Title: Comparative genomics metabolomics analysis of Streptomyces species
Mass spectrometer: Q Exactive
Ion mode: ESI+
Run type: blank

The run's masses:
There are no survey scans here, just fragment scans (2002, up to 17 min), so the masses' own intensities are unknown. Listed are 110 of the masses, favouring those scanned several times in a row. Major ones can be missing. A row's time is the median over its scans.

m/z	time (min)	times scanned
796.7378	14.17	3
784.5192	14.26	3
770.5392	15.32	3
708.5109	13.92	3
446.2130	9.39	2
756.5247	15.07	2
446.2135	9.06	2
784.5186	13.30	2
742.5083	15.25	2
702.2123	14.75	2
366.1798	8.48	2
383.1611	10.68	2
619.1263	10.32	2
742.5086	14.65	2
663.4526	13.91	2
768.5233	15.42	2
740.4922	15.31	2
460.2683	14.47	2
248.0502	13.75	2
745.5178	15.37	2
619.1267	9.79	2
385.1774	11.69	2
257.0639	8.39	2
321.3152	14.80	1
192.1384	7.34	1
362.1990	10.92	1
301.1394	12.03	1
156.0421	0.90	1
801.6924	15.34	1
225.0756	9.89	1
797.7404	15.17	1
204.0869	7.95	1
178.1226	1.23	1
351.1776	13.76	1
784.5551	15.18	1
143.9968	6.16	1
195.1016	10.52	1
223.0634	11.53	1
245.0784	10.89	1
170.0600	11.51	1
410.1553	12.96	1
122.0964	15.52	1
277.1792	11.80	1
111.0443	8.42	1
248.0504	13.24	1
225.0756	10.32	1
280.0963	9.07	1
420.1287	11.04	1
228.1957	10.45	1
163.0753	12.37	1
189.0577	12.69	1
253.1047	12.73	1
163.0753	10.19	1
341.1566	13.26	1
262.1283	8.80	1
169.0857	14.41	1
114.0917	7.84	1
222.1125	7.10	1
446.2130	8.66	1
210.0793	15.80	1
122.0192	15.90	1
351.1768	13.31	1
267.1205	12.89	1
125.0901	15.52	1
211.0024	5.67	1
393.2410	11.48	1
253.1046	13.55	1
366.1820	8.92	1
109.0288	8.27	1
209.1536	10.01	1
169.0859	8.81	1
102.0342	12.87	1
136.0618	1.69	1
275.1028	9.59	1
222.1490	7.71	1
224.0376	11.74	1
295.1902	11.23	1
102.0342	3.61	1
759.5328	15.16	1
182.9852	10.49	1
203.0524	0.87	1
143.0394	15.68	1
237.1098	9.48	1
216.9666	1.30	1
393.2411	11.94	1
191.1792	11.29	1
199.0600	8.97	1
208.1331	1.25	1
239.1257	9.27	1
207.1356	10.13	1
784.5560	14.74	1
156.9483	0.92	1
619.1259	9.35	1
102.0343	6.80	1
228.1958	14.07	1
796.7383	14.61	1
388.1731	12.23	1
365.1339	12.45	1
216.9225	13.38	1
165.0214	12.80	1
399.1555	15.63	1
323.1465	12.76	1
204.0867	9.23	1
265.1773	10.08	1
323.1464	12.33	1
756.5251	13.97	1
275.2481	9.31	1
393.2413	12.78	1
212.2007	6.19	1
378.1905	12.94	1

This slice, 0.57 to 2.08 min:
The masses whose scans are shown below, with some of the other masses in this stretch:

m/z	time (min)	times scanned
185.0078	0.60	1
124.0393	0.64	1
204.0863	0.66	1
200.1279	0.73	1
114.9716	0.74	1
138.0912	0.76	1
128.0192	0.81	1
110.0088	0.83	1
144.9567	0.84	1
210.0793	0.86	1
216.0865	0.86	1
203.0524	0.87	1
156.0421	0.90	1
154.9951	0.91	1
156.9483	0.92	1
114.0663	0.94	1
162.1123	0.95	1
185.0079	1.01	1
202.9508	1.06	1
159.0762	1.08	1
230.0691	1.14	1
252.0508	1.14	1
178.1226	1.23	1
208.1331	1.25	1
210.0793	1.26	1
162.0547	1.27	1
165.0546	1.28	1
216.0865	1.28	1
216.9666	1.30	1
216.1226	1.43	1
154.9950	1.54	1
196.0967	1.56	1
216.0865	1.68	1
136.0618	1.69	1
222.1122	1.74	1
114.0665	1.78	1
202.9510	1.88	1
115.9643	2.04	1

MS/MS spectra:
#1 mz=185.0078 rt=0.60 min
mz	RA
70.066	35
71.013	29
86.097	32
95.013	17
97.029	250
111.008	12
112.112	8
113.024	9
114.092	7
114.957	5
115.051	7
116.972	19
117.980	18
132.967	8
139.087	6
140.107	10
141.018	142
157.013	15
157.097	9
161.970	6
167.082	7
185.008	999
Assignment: Losses from the precursor: CO2 to 141.018. Small ions: 97.029 C5H5O2+, 95.013 C5H3O2+, 71.013 C3H3O2+.

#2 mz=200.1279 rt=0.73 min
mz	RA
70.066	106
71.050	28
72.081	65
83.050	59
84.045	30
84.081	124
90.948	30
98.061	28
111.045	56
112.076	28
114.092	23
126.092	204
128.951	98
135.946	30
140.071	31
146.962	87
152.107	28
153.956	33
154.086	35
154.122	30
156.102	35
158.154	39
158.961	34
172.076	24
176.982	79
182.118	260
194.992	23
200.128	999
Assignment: Ion formula C10H18NO3+; adduct and structure open. This ion alone may not settle the call.
Annotated peaks:
  70.066 C4H8N+
  71.050 C4H7O+
  72.081 C4H10N+
  83.050 C5H7O+
  84.045 C4H6NO+
  84.081 C5H10N+
  98.061 C5H8NO+
  111.045 C6H7O2+ (C4H11NO lost)
  112.076 C6H10NO+ (C4H8O2 lost)
  114.092 C6H12NO+ (C4H6O2 lost)
  126.092 C7H12NO+ (C3H6O2 lost)
  140.071 C7H10NO2+ (C3H8O lost)
  152.107 C9H14NO+ (CH4O2 lost)
  154.086 C8H12NO2+ (C2H6O lost)
  154.122 C9H16NO+ (CH2O2 lost)
  156.102 C8H14NO2+ (C2H4O lost)
  182.118 C10H16NO2+ (H2O lost)
  200.128 C10H18NO3+ precursor

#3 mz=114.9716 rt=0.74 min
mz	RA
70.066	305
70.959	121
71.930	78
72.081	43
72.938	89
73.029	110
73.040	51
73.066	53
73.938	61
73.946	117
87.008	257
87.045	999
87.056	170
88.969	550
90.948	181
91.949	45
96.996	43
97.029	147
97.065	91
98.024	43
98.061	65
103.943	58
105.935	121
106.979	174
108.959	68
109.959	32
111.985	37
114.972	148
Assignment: Reads as inorganic or metal-containing ion. This scan alone may not settle the call.

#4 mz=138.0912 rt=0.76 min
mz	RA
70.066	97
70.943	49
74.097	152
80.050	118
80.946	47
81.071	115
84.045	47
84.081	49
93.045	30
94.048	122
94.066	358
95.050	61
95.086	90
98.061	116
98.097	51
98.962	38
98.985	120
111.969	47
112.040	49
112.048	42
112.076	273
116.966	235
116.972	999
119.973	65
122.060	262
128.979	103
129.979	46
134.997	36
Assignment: Ion formula C8H12NO+; adduct and structure open. Some main peaks are unassigned, so the spectrum may be mixed.

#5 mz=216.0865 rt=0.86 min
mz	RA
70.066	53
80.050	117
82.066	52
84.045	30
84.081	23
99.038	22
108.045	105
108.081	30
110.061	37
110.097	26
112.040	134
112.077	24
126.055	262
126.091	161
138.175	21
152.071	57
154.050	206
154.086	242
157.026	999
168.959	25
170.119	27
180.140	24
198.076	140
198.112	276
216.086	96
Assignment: Likely formula C9H13NO5 ([M+H]+, ion C9H14NO5+).
Annotated peaks:
  70.066 C4H8N+
  80.050 C5H6N+
  82.066 C5H8N+
  108.045 C6H6NO+
  112.040 C5H6NO2+
  126.055 C6H8NO2+ (C3H6O3 lost)
  126.091 C7H12NO+ (C2H2O4 lost)
  152.071 C8H10NO2+ (CH2O2 + H2O lost)
  154.050 C7H8NO3+ (C2H6O2 lost)
  154.086 C8H12NO2+ (CH2O3 lost)
  198.076 C9H12NO4+ (H2O lost)
  216.086 C9H14NO5+ precursor

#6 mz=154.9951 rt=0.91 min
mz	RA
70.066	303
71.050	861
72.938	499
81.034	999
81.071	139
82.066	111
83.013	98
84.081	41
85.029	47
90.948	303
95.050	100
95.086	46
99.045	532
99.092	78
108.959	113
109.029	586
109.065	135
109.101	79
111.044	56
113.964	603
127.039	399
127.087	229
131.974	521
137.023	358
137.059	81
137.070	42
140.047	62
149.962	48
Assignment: Small ions: 83.013 C4H3O2+.

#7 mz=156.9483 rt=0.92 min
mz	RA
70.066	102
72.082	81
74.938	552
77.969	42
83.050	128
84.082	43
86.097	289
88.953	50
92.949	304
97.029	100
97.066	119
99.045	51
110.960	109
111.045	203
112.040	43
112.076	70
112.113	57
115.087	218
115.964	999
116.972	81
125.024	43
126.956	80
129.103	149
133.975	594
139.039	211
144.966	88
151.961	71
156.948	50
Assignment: No confident match or formula.

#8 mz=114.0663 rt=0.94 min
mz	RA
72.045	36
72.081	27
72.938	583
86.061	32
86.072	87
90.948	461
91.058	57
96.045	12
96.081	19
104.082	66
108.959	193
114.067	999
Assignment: Ion formula C4H8N3O+; adduct and structure open. This ion alone may not settle the call.

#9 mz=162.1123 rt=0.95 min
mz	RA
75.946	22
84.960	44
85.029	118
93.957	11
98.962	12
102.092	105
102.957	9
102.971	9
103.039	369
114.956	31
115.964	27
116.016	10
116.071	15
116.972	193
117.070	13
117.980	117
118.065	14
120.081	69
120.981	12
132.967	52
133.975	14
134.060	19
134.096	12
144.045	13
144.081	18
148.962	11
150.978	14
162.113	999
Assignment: Ion formula C7H16NO3+; adduct and structure open.
Annotated peaks:
  85.029 C4H5O2+
  102.092 C5H12NO+ (C2H4O2 lost)
  103.039 C4H7O3+ (C3H9N lost)
  162.113 C7H16NO3+ precursor

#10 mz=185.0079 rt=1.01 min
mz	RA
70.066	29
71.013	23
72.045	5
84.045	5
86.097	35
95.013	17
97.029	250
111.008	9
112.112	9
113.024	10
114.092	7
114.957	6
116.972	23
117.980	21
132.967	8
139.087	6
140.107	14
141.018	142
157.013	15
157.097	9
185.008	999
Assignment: Losses from the precursor: CO2 to 141.018. Small ions: 97.029 C5H5O2+, 95.013 C5H3O2+, 71.013 C3H3O2+.

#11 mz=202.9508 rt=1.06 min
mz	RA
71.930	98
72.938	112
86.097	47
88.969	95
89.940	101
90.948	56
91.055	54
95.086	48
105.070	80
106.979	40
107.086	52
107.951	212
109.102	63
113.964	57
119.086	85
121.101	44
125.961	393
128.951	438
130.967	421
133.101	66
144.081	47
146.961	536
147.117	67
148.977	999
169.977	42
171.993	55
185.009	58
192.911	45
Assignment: Reads as inorganic or metal-containing ion.

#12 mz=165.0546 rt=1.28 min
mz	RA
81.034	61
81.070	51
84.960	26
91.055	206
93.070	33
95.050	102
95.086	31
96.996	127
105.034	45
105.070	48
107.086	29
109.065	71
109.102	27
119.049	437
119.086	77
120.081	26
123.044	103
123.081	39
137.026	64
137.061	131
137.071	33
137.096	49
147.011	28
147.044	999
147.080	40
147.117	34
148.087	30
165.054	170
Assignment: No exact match. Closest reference: 3,4-dihydroxyphenylglycol, OCC(O)c1ccc(O)c(O)c1 ([M+H-H2O]+ 153.0546), shifted by +12.0000 (+C). That gives C9H9O3+. Treat the relationship as a lead only.
Annotated peaks:
  81.070 C6H9+ (C3O3 lost)
  91.055 C7H7+ (C2H2O3 lost)
  93.070 C7H9+ (C2O3 lost)
  95.050 C6H7O+ (C3H2O2 lost)
  105.034 C7H5O+ (C2H4O2 lost)
  109.065 C7H9O+ (C2O2 lost)
  119.049 C8H7O+ (CH2O2 lost)
  123.044 C7H7O2+ (C2H2O lost)
  137.061 C8H9O2+ (CO lost)
  147.044 C9H7O2+ (H2O lost)
  165.054 C9H9O3+ precursor

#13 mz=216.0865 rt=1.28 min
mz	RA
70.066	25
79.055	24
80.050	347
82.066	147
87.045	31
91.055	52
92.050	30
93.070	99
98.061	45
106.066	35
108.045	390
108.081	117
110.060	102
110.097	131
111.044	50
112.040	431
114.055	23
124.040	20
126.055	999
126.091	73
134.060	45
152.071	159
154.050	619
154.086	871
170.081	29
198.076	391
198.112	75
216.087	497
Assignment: Ion formula C9H14NO5+; adduct and structure open.
Annotated peaks:
  80.050 C5H6N+
  82.066 C5H8N+
  91.055 C7H7+
  93.070 C7H9+
  98.061 C5H8NO+
  108.045 C6H6NO+
  108.081 C7H10N+
  110.060 C6H8NO+
  110.097 C7H12N+
  111.044 C6H7O2+
  112.040 C5H6NO2+
  126.055 C6H8NO2+ (C3H6O3 lost)
  126.091 C7H12NO+ (C2H2O4 lost)
  134.060 C8H8NO+
  152.071 C8H10NO2+ (CH2O2 + H2O lost)
  154.050 C7H8NO3+ (C2H6O2 lost)
  154.086 C8H12NO2+ (CH2O3 lost)
  198.076 C9H12NO4+ (H2O lost)
  216.087 C9H14NO5+ precursor

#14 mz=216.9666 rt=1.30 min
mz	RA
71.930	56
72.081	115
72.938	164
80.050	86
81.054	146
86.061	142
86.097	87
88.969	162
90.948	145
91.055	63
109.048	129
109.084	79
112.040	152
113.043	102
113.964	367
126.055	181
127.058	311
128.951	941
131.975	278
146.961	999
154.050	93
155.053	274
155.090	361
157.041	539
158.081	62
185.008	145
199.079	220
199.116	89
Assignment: No confident match or formula.

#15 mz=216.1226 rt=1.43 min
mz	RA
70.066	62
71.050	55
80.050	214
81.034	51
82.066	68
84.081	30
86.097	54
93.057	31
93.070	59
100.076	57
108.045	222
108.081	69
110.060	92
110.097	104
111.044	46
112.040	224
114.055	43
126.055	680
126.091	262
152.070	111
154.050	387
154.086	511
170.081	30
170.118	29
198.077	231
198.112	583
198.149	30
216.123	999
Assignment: Likely formula C10H17NO4 ([M+H]+, ion C10H18NO4+).
Annotated peaks:
  70.066 C4H8N+
  71.050 C4H7O+
  80.050 C5H6N+
  81.034 C5H5O+
  82.066 C5H8N+
  84.081 C5H10N+
  86.097 C5H12N+
  93.070 C7H9+
  100.076 C5H10NO+
  108.045 C6H6NO+
  108.081 C7H10N+
  110.060 C6H8NO+
  110.097 C7H12N+
  111.044 C6H7O2+
  112.040 C5H6NO2+
  114.055 C5H8NO2+
  126.055 C6H8NO2+ (C4H10O2 lost)
  126.091 C7H12NO+ (C3H6O3 lost)
  152.070 C8H10NO2+
  154.050 C7H8NO3+
  154.086 C8H12NO2+ (C2H6O2 lost)
  170.081 C8H12NO3+ (C2H6O lost)
  170.118 C9H16NO2+ (CH2O2 lost)
  198.112 C10H16NO3+ (H2O lost)
  216.123 C10H18NO4+ precursor

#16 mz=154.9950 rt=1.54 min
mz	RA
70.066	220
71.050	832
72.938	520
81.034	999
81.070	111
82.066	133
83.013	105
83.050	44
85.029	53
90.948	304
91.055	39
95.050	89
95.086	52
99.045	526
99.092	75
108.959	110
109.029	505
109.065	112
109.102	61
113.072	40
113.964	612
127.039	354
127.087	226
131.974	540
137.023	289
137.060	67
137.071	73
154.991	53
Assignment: Small ions: 83.013 C4H3O2+.

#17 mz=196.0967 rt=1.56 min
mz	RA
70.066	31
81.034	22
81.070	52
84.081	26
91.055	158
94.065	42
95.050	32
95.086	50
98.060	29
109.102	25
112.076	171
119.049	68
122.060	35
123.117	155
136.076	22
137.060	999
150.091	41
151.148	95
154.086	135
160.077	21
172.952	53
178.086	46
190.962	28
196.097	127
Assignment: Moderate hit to N-Acetyldopamine, CC(=O)NCCc1ccc(O)c(O)c1; C10H13NO3 as [M+H]+. The formula is firmer than the structure.
Annotated peaks:
  81.070 C6H9+
  91.055 C7H7+
  94.065 C6H8N+
  95.050 C6H7O+
  95.086 C7H11+
  109.102 C8H13+ (C2HNO3 lost)
  112.076 C6H10NO+ (C4H4O2 lost)
  119.049 C8H7O+ (C2H7NO2 lost)
  136.076 C8H10NO+ (C2H4O2 lost)
  137.060 C8H9O2+ (C2H5NO lost)
  150.091 C9H12NO+ (CH2O2 lost)
  154.086 C8H12NO2+ (C2H2O lost)
  178.086 C10H12NO2+ (H2O lost)
  196.097 C10H14NO3+ precursor

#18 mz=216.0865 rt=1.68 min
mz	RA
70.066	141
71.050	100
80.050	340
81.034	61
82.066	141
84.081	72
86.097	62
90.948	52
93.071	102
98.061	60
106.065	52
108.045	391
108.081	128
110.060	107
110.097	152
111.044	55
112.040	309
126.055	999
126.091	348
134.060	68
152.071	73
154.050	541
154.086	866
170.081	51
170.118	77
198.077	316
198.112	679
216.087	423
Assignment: Ion formula C9H14NO5+; adduct and structure open.
Annotated peaks:
  70.066 C4H8N+
  71.050 C4H7O+
  80.050 C5H6N+
  81.034 C5H5O+
  82.066 C5H8N+
  84.081 C5H10N+
  86.097 C5H12N+
  93.071 C7H9+
  98.061 C5H8NO+
  106.065 C7H8N+
  108.045 C6H6NO+
  108.081 C7H10N+
  110.060 C6H8NO+
  110.097 C7H12N+
  111.044 C6H7O2+
  112.040 C5H6NO2+
  126.055 C6H8NO2+ (C3H6O3 lost)
  126.091 C7H12NO+ (C2H2O4 lost)
  134.060 C8H8NO+
  152.071 C8H10NO2+ (CH2O2 + H2O lost)
  154.050 C7H8NO3+ (C2H6O2 lost)
  154.086 C8H12NO2+ (CH2O3 lost)
  170.081 C8H12NO3+ (CH2O2 lost)
  198.077 C9H12NO4+ (H2O lost)
  216.087 C9H14NO5+ precursor

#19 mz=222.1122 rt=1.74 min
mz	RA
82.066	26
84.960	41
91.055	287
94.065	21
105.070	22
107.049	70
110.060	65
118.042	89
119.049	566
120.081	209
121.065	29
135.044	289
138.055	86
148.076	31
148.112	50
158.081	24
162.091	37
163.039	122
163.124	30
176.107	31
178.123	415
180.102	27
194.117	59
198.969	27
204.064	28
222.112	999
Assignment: Ion formula C12H16NO3+; adduct and structure open.
Annotated peaks:
  82.066 C5H8N+
  91.055 C7H7+
  107.049 C7H7O+
  110.060 C6H8NO+
  118.042 C8H6O+•
  119.049 C8H7O+
  120.081 C8H10N+
  121.065 C8H9O+
  135.044 C8H7O2+ (C4H9NO lost)
  138.055 C7H8NO2+ (C5H8O lost)
  148.076 C9H10NO+ (C3H6O2 lost)
  148.112 C10H14N+ (C2H2O3 lost)
  158.081 C7H12NO3+ (C5H4 lost)
  162.091 C10H12NO+ (C2H4O2 lost)
  163.039 C9H7O3+ (C3H9N lost)
  176.107 C11H14NO+ (CH2O2 lost)
  178.123 C11H16NO+ (CO2 lost)
  180.102 C10H14NO2+ (C2H2O lost)
  222.112 C12H16NO3+ precursor

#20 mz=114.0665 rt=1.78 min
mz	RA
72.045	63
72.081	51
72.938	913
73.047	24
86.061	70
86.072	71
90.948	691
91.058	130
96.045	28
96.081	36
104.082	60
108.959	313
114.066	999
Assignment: Best ion formula, uncertain: C4H8N3O+. This spectrum alone may not be enough to confirm it. Some main peaks are unassigned, so the spectrum may be mixed.

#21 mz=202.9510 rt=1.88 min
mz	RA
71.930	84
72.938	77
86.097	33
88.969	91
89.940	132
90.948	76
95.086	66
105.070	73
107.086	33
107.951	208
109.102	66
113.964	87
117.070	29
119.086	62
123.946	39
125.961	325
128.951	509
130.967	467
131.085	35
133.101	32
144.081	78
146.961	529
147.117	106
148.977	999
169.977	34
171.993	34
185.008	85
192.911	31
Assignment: Reads as inorganic or metal-containing ion.

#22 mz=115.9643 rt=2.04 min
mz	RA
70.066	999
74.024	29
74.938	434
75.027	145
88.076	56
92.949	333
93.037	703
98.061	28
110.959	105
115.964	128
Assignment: Reads as inorganic or metal-containing ion.

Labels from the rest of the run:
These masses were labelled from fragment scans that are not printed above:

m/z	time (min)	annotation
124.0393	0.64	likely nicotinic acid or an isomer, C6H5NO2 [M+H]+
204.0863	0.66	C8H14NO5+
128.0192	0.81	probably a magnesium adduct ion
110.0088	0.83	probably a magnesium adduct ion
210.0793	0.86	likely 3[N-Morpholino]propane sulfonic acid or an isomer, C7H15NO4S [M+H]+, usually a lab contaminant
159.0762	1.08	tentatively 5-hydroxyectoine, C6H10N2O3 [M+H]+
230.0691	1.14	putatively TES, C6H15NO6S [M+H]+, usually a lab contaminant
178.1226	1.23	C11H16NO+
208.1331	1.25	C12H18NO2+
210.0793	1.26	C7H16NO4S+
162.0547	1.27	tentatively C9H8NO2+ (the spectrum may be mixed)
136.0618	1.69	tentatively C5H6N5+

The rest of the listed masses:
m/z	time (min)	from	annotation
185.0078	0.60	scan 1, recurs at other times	not assigned (perhaps background, or a peak's tail)
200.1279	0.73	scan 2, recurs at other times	probably C10H18NO3+ (perhaps background, or a peak's tail)
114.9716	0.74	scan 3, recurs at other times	probably an inorganic or metal-containing ion (perhaps background, or a peak's tail)
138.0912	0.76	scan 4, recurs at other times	probably C8H12NO+ (the spectrum may be mixed) (perhaps background, or a peak's tail)
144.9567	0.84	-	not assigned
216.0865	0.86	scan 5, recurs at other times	probably C9H13NO5 [M+H]+ (perhaps background, or a peak's tail)
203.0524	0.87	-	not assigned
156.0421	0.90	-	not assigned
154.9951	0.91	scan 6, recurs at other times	not assigned (perhaps background, or a peak's tail)
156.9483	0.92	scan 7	not assigned
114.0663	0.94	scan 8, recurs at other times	probably C4H8N3O+ (perhaps background, or a peak's tail)
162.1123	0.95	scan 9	C7H16NO3+
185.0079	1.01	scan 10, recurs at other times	not assigned (perhaps background, or a peak's tail)
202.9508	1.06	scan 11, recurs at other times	probably an inorganic or metal-containing ion (perhaps background, or a peak's tail)
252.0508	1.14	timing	probably [M+Na]+ of the molecule that gives 230.0691 (putatively TES), usually a lab contaminant
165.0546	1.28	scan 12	C9H9O3+
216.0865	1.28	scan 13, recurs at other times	C9H14NO5+ (perhaps background, or a peak's tail)
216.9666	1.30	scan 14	not assigned
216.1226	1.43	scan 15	probably C10H17NO4 [M+H]+
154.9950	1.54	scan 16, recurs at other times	not assigned (perhaps background, or a peak's tail)
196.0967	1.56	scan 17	tentatively N-Acetyldopamine or an isomer, C10H13NO3 [M+H]+
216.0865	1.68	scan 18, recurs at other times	C9H14NO5+ (perhaps background, or a peak's tail)
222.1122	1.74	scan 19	C12H16NO3+
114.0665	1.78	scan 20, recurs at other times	tentatively C4H8N3O+ (the spectrum may be mixed) (perhaps background, or a peak's tail)
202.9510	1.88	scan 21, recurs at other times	probably an inorganic or metal-containing ion (perhaps background, or a peak's tail)
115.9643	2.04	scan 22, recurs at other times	probably an inorganic or metal-containing ion (perhaps background, or a peak's tail)

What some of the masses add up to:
- At 1.14 min, 2 masses probably come from one molecule, putatively TES (C6H15NO6S), usually a lab contaminant: 230.0691 [M+H]+ and 252.0508 [M+Na]+.